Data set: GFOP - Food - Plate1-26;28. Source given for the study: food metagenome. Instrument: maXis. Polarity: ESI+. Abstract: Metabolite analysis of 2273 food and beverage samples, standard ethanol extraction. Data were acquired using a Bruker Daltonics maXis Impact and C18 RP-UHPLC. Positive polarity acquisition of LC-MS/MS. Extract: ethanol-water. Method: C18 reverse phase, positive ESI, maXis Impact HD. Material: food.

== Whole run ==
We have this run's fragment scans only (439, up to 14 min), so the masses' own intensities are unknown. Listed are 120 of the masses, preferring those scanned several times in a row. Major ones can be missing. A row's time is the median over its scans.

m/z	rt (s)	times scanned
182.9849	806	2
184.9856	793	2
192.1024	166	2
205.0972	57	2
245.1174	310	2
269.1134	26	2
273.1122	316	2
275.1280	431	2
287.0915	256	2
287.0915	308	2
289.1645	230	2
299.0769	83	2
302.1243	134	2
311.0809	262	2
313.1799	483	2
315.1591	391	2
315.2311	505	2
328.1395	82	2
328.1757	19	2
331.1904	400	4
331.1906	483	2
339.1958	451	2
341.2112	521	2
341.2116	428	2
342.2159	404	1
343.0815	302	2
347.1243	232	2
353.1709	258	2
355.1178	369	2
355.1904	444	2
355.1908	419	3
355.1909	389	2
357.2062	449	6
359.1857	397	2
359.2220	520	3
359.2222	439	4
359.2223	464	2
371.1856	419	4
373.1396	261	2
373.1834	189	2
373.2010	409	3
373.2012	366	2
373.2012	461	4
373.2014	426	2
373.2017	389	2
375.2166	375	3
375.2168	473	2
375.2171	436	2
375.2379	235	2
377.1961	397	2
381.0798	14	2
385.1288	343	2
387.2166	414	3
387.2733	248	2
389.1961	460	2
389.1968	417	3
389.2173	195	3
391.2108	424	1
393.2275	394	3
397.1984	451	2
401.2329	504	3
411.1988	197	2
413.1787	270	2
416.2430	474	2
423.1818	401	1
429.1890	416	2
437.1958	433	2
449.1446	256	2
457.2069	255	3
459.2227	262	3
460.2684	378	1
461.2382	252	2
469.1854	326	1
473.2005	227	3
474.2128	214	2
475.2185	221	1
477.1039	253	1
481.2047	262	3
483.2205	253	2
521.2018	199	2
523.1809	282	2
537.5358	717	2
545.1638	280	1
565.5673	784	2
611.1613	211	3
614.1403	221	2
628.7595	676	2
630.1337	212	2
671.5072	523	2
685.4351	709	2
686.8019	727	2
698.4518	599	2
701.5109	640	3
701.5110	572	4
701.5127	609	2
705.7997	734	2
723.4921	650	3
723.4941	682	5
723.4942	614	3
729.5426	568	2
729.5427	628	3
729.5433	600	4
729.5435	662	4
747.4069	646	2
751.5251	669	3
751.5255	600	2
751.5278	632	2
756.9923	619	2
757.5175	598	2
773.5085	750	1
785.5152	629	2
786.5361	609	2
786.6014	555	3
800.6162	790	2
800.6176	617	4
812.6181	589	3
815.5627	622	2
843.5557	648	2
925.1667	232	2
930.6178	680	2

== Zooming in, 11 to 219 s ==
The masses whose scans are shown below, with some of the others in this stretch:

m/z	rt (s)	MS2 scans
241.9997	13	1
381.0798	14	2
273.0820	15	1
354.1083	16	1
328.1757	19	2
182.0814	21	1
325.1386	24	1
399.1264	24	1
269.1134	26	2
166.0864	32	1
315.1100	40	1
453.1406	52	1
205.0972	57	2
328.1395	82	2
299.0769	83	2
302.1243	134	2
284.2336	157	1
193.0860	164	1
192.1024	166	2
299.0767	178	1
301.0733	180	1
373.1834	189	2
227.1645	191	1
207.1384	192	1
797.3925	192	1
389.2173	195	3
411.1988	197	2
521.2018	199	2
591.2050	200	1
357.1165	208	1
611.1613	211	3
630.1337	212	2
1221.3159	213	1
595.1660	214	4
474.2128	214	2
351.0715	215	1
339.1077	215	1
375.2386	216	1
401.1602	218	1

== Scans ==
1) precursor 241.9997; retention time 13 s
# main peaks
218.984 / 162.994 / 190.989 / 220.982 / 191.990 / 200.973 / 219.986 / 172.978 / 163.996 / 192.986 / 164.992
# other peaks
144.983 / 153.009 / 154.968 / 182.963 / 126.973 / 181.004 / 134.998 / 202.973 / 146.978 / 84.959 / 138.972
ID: Likely inorganic or metal-containing ion. This scan alone may not settle the call.

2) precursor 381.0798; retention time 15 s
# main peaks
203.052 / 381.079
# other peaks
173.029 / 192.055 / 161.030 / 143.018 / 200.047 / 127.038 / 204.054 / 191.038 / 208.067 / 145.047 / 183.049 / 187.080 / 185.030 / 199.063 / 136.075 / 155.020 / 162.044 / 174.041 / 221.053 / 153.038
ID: The ion is C15H18NaO10+. This scan alone may not settle the call.
Fragment ions:
  m/z 381.079 precursor
  m/z 203.052 C6H12NaO6+
  m/z 185.030 C4H9O8+
  m/z 183.049 C5H11O7+
  m/z 153.038 C4H9O6+
  m/z 145.047 C4H10NaO4+
  m/z 127.038 C6H7O3+

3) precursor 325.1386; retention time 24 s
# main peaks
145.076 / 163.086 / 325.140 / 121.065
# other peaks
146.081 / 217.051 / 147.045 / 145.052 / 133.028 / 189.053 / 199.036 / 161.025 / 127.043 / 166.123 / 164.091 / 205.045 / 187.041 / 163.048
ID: Ion C15H21N2O6+, likely [M+H]+ of C15H20N2O6; structure open.
Candidates for C15H20N2O6 [M+H]+, with the chance of each:
  Cc1ccc2nc(COC3OC(CO)C(O)C(O)C3O)[nH]c2c1 (in silico): 0.14
  none of these: 0.86
Fragment ions:
  m/z 325.140 precursor
  m/z 205.045 C6H9N2O6+
  m/z 199.036 C7H7N2O5+
  m/z 166.123 C10H16NO+
  m/z 163.086 C9H11N2O+
  m/z 147.045 C9H7O2+
  m/z 145.076 C9H9N2+
  m/z 145.052 C9H7NO+•
  m/z 133.028 C8H5O2+
  m/z 121.065 C8H9O+

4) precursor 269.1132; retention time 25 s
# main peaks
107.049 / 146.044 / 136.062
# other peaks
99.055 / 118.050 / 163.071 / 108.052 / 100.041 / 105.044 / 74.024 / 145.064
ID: Ion C12H17N2O5+, likely [M+H]+ of C12H16N2O5; structure open. Likely class: Carboxylic acids and derivatives.
Fragment ions:
  m/z 163.071 C5H11N2O4+
  m/z 146.044 C5H8NO4+
  m/z 118.050 C4H8NO3+
  m/z 107.049 C7H7O+
  m/z 99.055 C4H7N2O+

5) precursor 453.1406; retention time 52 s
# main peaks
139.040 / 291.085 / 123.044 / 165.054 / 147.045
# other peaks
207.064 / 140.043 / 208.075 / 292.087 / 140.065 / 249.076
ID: Ion C21H25O11+, likely [M+H]+ of C21H24O11; structure open.
Candidates for C21H24O11 [M+H]+, with the chance of each:
  Catechin 7-O-glucopyranoside, OCC1OC(Oc2cc(O)c3c(c2)OC(c2ccc(O)c(O)c2)C(O)C3)C(O)C(O)C1O: 0.50
  Catechin-5-O-glucoside, OCC1OC(Oc2cc(O)cc3c2CC(O)C(c2ccc(O)c(O)c2)O3)C(O)C(O)C1O: 0.17
  Catechin 4'-O-glucopyranoside, OCC1OC(Oc2ccc(C3Oc4cc(O)cc(O)c4CC3O)cc2O)C(O)C(O)C1O: 0.07
  Catechin 3'-glucoside, OCC1OC(Oc2cc(C3Oc4cc(O)cc(O)c4CC3O)ccc2O)C(O)C(O)C1O: 0.05
  none of these: 0.21
Fragment ions:
  m/z 291.085 C15H15O6+
  m/z 249.076 C13H13O5+
  m/z 207.064 C11H11O4+
  m/z 165.054 C9H9O3+
  m/z 139.040 C7H7O3+
  m/z 123.044 C7H7O2+

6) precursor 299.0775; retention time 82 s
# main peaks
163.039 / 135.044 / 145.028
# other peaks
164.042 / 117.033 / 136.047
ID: Ion C13H15O8+, likely [M+H]+ of C13H14O8; structure open.
Fragment ions:
  m/z 163.039 C9H7O3+
  m/z 145.028 C9H5O2+
  m/z 135.044 C8H7O2+
  m/z 117.033 C8H5O+

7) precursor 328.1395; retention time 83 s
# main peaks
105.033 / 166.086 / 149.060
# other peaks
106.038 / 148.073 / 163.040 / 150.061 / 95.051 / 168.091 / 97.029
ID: Ion C15H22NO7+, likely [M+H]+ of C15H21NO7; structure open.
Candidates for C15H21NO7 [M+H]+, with the chance of each:
  O=C(NCCOC1OC(CO)C(O)C(O)C1O)c1ccccc1 (in silico): 0.21
  none of these: 0.79
Fragment ions:
  m/z 166.086 C9H12NO2+
  m/z 149.060 C9H9O2+
  m/z 105.033 C7H5O+

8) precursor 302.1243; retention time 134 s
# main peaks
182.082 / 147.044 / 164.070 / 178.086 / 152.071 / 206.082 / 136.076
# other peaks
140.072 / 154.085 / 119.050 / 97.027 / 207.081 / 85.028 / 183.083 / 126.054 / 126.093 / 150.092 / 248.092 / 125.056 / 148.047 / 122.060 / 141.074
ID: Neutral losses: C6H10O5 to 140.072. Fragments with one fitting formula: 152.071 C8H10NO2+, 136.076 C8H10NO+, 85.028 C4H5O2+. Possible markers: 136.076 (tyrosine immonium). Ranked ion formulas (unconfirmed): C13H20NO7+, score 0.41. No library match.

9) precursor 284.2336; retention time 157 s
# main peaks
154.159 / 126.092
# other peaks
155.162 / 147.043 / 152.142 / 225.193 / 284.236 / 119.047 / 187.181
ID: Ranked ion formulas (unconfirmed): C15H30N3O2+, score 0.61. The first would be C15H29N3O2 as [M+H]+. Assuming C15H30N3O2+: peaks explained: 154.159 C10H20N+, 147.043 C9H7O2+, 126.092 C7H12NO+. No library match.

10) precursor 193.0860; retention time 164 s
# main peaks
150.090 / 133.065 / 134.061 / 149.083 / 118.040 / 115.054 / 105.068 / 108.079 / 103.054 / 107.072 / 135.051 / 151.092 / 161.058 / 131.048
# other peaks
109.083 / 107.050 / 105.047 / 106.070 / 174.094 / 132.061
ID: The ion is C11H13O3+.

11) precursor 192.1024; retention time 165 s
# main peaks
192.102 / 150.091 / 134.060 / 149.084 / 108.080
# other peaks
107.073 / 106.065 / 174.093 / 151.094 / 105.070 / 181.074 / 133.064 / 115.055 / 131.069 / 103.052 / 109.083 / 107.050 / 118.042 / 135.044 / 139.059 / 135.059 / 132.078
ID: The ion is C11H14NO2+. Likely class: Pyridines and derivatives.
Fragment ions:
  m/z 192.102 precursor
  m/z 150.091 C9H12NO+
  m/z 149.084 C9H11NO+•
  m/z 134.060 C8H8NO+
  m/z 133.064 C9H9O+
  m/z 115.055 C9H7+
  m/z 108.080 C7H10N+
  m/z 107.073 C7H9N+•
  m/z 106.065 C7H8N+
  m/z 105.070 C8H9+

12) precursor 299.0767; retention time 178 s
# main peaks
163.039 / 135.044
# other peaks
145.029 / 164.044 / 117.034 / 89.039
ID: Ion C13H15O8+, likely [M+H]+ of C13H14O8; structure open.
Fragment ions:
  m/z 163.039 C9H7O3+
  m/z 145.029 C9H5O2+
  m/z 135.044 C8H7O2+
  m/z 117.034 C8H5O+

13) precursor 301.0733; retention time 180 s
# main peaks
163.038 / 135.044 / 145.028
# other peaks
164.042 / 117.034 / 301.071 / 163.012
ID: Ion C13H15O8+, likely [M+H]+ of C13H14O8; structure open. The selected precursor is its M+2 isotope peak.

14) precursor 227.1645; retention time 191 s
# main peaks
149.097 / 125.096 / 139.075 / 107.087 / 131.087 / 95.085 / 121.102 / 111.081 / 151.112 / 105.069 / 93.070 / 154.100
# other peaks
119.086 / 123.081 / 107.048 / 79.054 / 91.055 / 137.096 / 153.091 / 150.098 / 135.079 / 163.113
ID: Ion C13H23O3+, likely [M+H]+ of C13H22O3; structure open.
Candidates for C13H22O3 [M+H]+, with the chance of each:
  9-Epiblumenol B, CC1=CC(=O)CC(C)(C)C1(O)CCC(C)O: 0.45
  none of these: 0.55
Fragment ions:
  m/z 163.113 C11H15O+
  m/z 153.091 C9H13O2+
  m/z 151.112 C10H15O+
  m/z 149.097 C10H13O+
  m/z 139.075 C8H11O2+
  m/z 137.096 C9H13O+
  m/z 125.096 C8H13O+
  m/z 123.081 C8H11O+
  m/z 121.102 C9H13+
  m/z 119.086 C9H11+
  m/z 105.069 C8H9+
  m/z 95.085 C7H11+
  m/z 93.070 C7H9+
  m/z 91.055 C7H7+
  m/z 79.054 C6H7+

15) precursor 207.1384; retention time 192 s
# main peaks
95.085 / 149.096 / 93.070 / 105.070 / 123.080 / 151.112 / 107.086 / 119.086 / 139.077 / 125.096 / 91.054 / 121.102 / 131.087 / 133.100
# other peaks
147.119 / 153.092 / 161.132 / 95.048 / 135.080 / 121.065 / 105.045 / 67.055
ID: The ion is C13H19O2+.
Fragment ions:
  m/z 161.132 C12H17+
  m/z 153.092 C9H13O2+
  m/z 151.112 C10H15O+
  m/z 149.096 C10H13O+
  m/z 135.080 C9H11O+
  m/z 125.096 C8H13O+
  m/z 123.080 C8H11O+
  m/z 121.102 C9H13+
  m/z 121.065 C8H9O+
  m/z 119.086 C9H11+
  m/z 107.086 C8H11+
  m/z 105.070 C8H9+
  m/z 95.085 C7H11+
  m/z 95.048 C6H7O+
  m/z 93.070 C7H9+
  m/z 91.054 C7H7+
  m/z 67.055 C5H7+

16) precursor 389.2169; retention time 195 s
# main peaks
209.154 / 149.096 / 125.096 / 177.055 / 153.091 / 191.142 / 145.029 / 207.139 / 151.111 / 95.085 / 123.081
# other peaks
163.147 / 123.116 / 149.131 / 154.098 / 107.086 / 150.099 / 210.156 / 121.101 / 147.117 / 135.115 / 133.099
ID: Ion C19H33O8+, likely [M+H]+ of C19H32O8; structure open.
Fragment ions:
  m/z 209.154 C13H21O2+
  m/z 191.142 C13H19O+
  m/z 177.055 C10H9O3+
  m/z 163.147 C12H19+
  m/z 153.091 C9H13O2+
  m/z 151.111 C10H15O+
  m/z 149.096 C10H13O+
  m/z 147.117 C11H15+
  m/z 145.029 C9H5O2+
  m/z 125.096 C8H13O+
  m/z 123.116 C9H15+
  m/z 123.081 C8H11O+
  m/z 121.101 C9H13+
  m/z 107.086 C8H11+
  m/z 95.085 C7H11+

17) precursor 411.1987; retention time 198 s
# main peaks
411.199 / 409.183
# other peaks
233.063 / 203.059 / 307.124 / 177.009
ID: Comes out with scan 16, and together they fit one molecule, C19H32O8, as [M+H]+ there and [M+Na]+ here. That would make the ion C19H32NaO8+.

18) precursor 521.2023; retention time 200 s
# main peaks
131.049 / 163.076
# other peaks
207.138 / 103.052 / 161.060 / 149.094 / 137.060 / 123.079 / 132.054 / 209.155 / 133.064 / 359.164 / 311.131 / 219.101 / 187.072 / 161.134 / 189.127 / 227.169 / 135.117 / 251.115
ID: The ion is C26H33O11+.
Fragment ions:
  m/z 207.138 C13H19O2+
  m/z 163.076 C10H11O2+
  m/z 161.060 C10H9O2+
  m/z 137.060 C8H9O2+
  m/z 133.064 C9H9O+
  m/z 131.049 C9H7O+

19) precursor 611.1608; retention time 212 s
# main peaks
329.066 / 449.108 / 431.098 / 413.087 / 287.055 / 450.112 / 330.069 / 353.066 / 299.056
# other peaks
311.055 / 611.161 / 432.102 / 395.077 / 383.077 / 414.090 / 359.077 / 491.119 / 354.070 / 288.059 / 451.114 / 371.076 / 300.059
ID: The ion is C27H31O16+.
Fragment ions:
  m/z 611.161 precursor
  m/z 491.119 C23H23O12+
  m/z 449.108 C21H21O11+
  m/z 431.098 C21H19O10+
  m/z 413.087 C21H17O9+
  m/z 383.077 C20H15O8+
  m/z 359.077 C18H15O8+
  m/z 353.066 C19H13O7+
  m/z 329.066 C17H13O7+
  m/z 311.055 C17H11O6+
  m/z 299.056 C16H11O6+
  m/z 287.055 C15H11O6+

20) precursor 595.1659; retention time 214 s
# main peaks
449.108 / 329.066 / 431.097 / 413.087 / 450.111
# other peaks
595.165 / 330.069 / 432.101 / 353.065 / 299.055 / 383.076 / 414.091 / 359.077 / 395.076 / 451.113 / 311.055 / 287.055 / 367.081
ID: The ion is C27H31O15+.
Fragment ions:
  m/z 595.165 precursor
  m/z 449.108 C21H21O11+
  m/z 431.097 C21H19O10+
  m/z 413.087 C21H17O9+
  m/z 383.076 C20H15O8+
  m/z 359.077 C18H15O8+
  m/z 353.065 C19H13O7+
  m/z 329.066 C17H13O7+
  m/z 299.055 C16H11O6+

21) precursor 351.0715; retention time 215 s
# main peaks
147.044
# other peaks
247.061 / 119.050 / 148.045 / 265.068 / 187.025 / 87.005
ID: Tentative composition C16H15O9+.
Fragment ions:
  m/z 247.061 C13H11O5+
  m/z 187.025 C7H7O6+
  m/z 147.044 C9H7O2+

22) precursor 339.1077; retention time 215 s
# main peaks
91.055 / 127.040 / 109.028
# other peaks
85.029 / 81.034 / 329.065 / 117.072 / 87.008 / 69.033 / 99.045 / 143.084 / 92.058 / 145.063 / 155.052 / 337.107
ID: The ion is C16H19O8+.
Fragment ions:
  m/z 127.040 C6H7O3+
  m/z 109.028 C6H5O2+
  m/z 99.045 C5H7O2+
  m/z 91.055 C7H7+
  m/z 87.008 C3H3O3+
  m/z 85.029 C4H5O2+
  m/z 81.034 C5H5O+
  m/z 69.033 C4H5O+

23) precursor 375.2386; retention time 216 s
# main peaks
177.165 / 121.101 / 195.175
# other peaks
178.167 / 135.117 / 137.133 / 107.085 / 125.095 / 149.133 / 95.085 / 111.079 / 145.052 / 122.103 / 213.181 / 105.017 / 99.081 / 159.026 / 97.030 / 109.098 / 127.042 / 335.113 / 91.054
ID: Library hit: Linarionoside B; C19H34O7; [M+H]+; OC1C(CO)OC(OC(C)CCC2=C(C)CC(O)CC2(C)C)C(O)C1O. Isomers are not excluded.
Fragment ions:
  m/z 195.175 C13H23O+
  m/z 177.165 C13H21+
  m/z 149.133 C11H17+
  m/z 137.133 C10H17+
  m/z 135.117 C10H15+
  m/z 125.095 C8H13O+
  m/z 121.101 C9H13+
  m/z 107.085 C8H11+
  m/z 99.081 C6H11O+
  m/z 95.085 C7H11+

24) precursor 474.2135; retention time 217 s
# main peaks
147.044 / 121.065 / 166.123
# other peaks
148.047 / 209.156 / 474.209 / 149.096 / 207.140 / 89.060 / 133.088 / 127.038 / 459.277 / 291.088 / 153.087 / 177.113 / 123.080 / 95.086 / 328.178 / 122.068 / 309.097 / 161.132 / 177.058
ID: Ion C25H32NO8+, likely [M+H]+ of C25H31NO8; structure open. Likely class: Cinnamic acids and derivatives.
Candidates for C25H31NO8 [M+H]+, with the chance of each:
  CN(C)CCc1ccc(OC2OC(COC(=O)C=Cc3ccc(O)cc3)C(O)C(O)C2O)cc1 (in silico): 0.19
  none of these: 0.81
Fragment ions:
  m/z 474.209 precursor
  m/z 166.123 C10H16NO+
  m/z 149.096 C10H13O+
  m/z 147.044 C9H7O2+
  m/z 121.065 C8H9O+
  m/z 89.060 C4H9O2+

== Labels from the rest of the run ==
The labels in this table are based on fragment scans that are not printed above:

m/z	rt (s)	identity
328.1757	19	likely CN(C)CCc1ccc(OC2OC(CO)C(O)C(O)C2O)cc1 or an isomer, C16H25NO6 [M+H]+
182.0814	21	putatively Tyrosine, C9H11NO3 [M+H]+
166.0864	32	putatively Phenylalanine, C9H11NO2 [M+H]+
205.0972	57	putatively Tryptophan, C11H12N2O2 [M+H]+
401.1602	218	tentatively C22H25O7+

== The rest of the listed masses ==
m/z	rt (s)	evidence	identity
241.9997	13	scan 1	probably an inorganic or metal-containing ion
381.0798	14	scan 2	probably C15H18NaO10+
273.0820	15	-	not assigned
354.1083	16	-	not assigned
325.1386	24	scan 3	probably C15H20N2O6 [M+H]+
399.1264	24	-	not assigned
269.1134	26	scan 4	probably C12H16N2O5 [M+H]+
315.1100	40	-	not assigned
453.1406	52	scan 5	probably C21H24O11 [M+H]+
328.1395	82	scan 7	probably C15H21NO7 [M+H]+
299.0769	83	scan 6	probably C13H14O8 [M+H]+
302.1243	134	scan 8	not assigned
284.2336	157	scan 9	not assigned
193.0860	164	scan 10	probably C11H13O3+
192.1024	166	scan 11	C11H14NO2+
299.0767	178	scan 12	probably C13H14O8 [M+H]+
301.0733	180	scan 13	perhaps an isotope peak of C13H15O8+
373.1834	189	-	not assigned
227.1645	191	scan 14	probably C13H22O3 [M+H]+
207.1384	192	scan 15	C13H19O2+
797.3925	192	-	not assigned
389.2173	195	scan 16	probably C19H32O8 [M+H]+
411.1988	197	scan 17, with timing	probably [M+Na]+ of the molecule that gives 389.2173 (C19H32O8)
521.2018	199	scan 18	C26H33O11+
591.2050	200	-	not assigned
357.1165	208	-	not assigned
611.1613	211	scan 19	C27H31O16+
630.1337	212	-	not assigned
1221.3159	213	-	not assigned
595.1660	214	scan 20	C27H31O15+
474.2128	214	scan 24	probably C25H31NO8 [M+H]+
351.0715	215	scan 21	tentatively C16H15O9+
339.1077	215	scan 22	C16H19O8+
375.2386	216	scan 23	putatively Linarionoside B or an isomer, C19H34O7 [M+H]+

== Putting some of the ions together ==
- At 195 s, 2 masses probably come from one molecule, C19H32O8: 389.2173 [M+H]+ and 411.1988 [M+Na]+.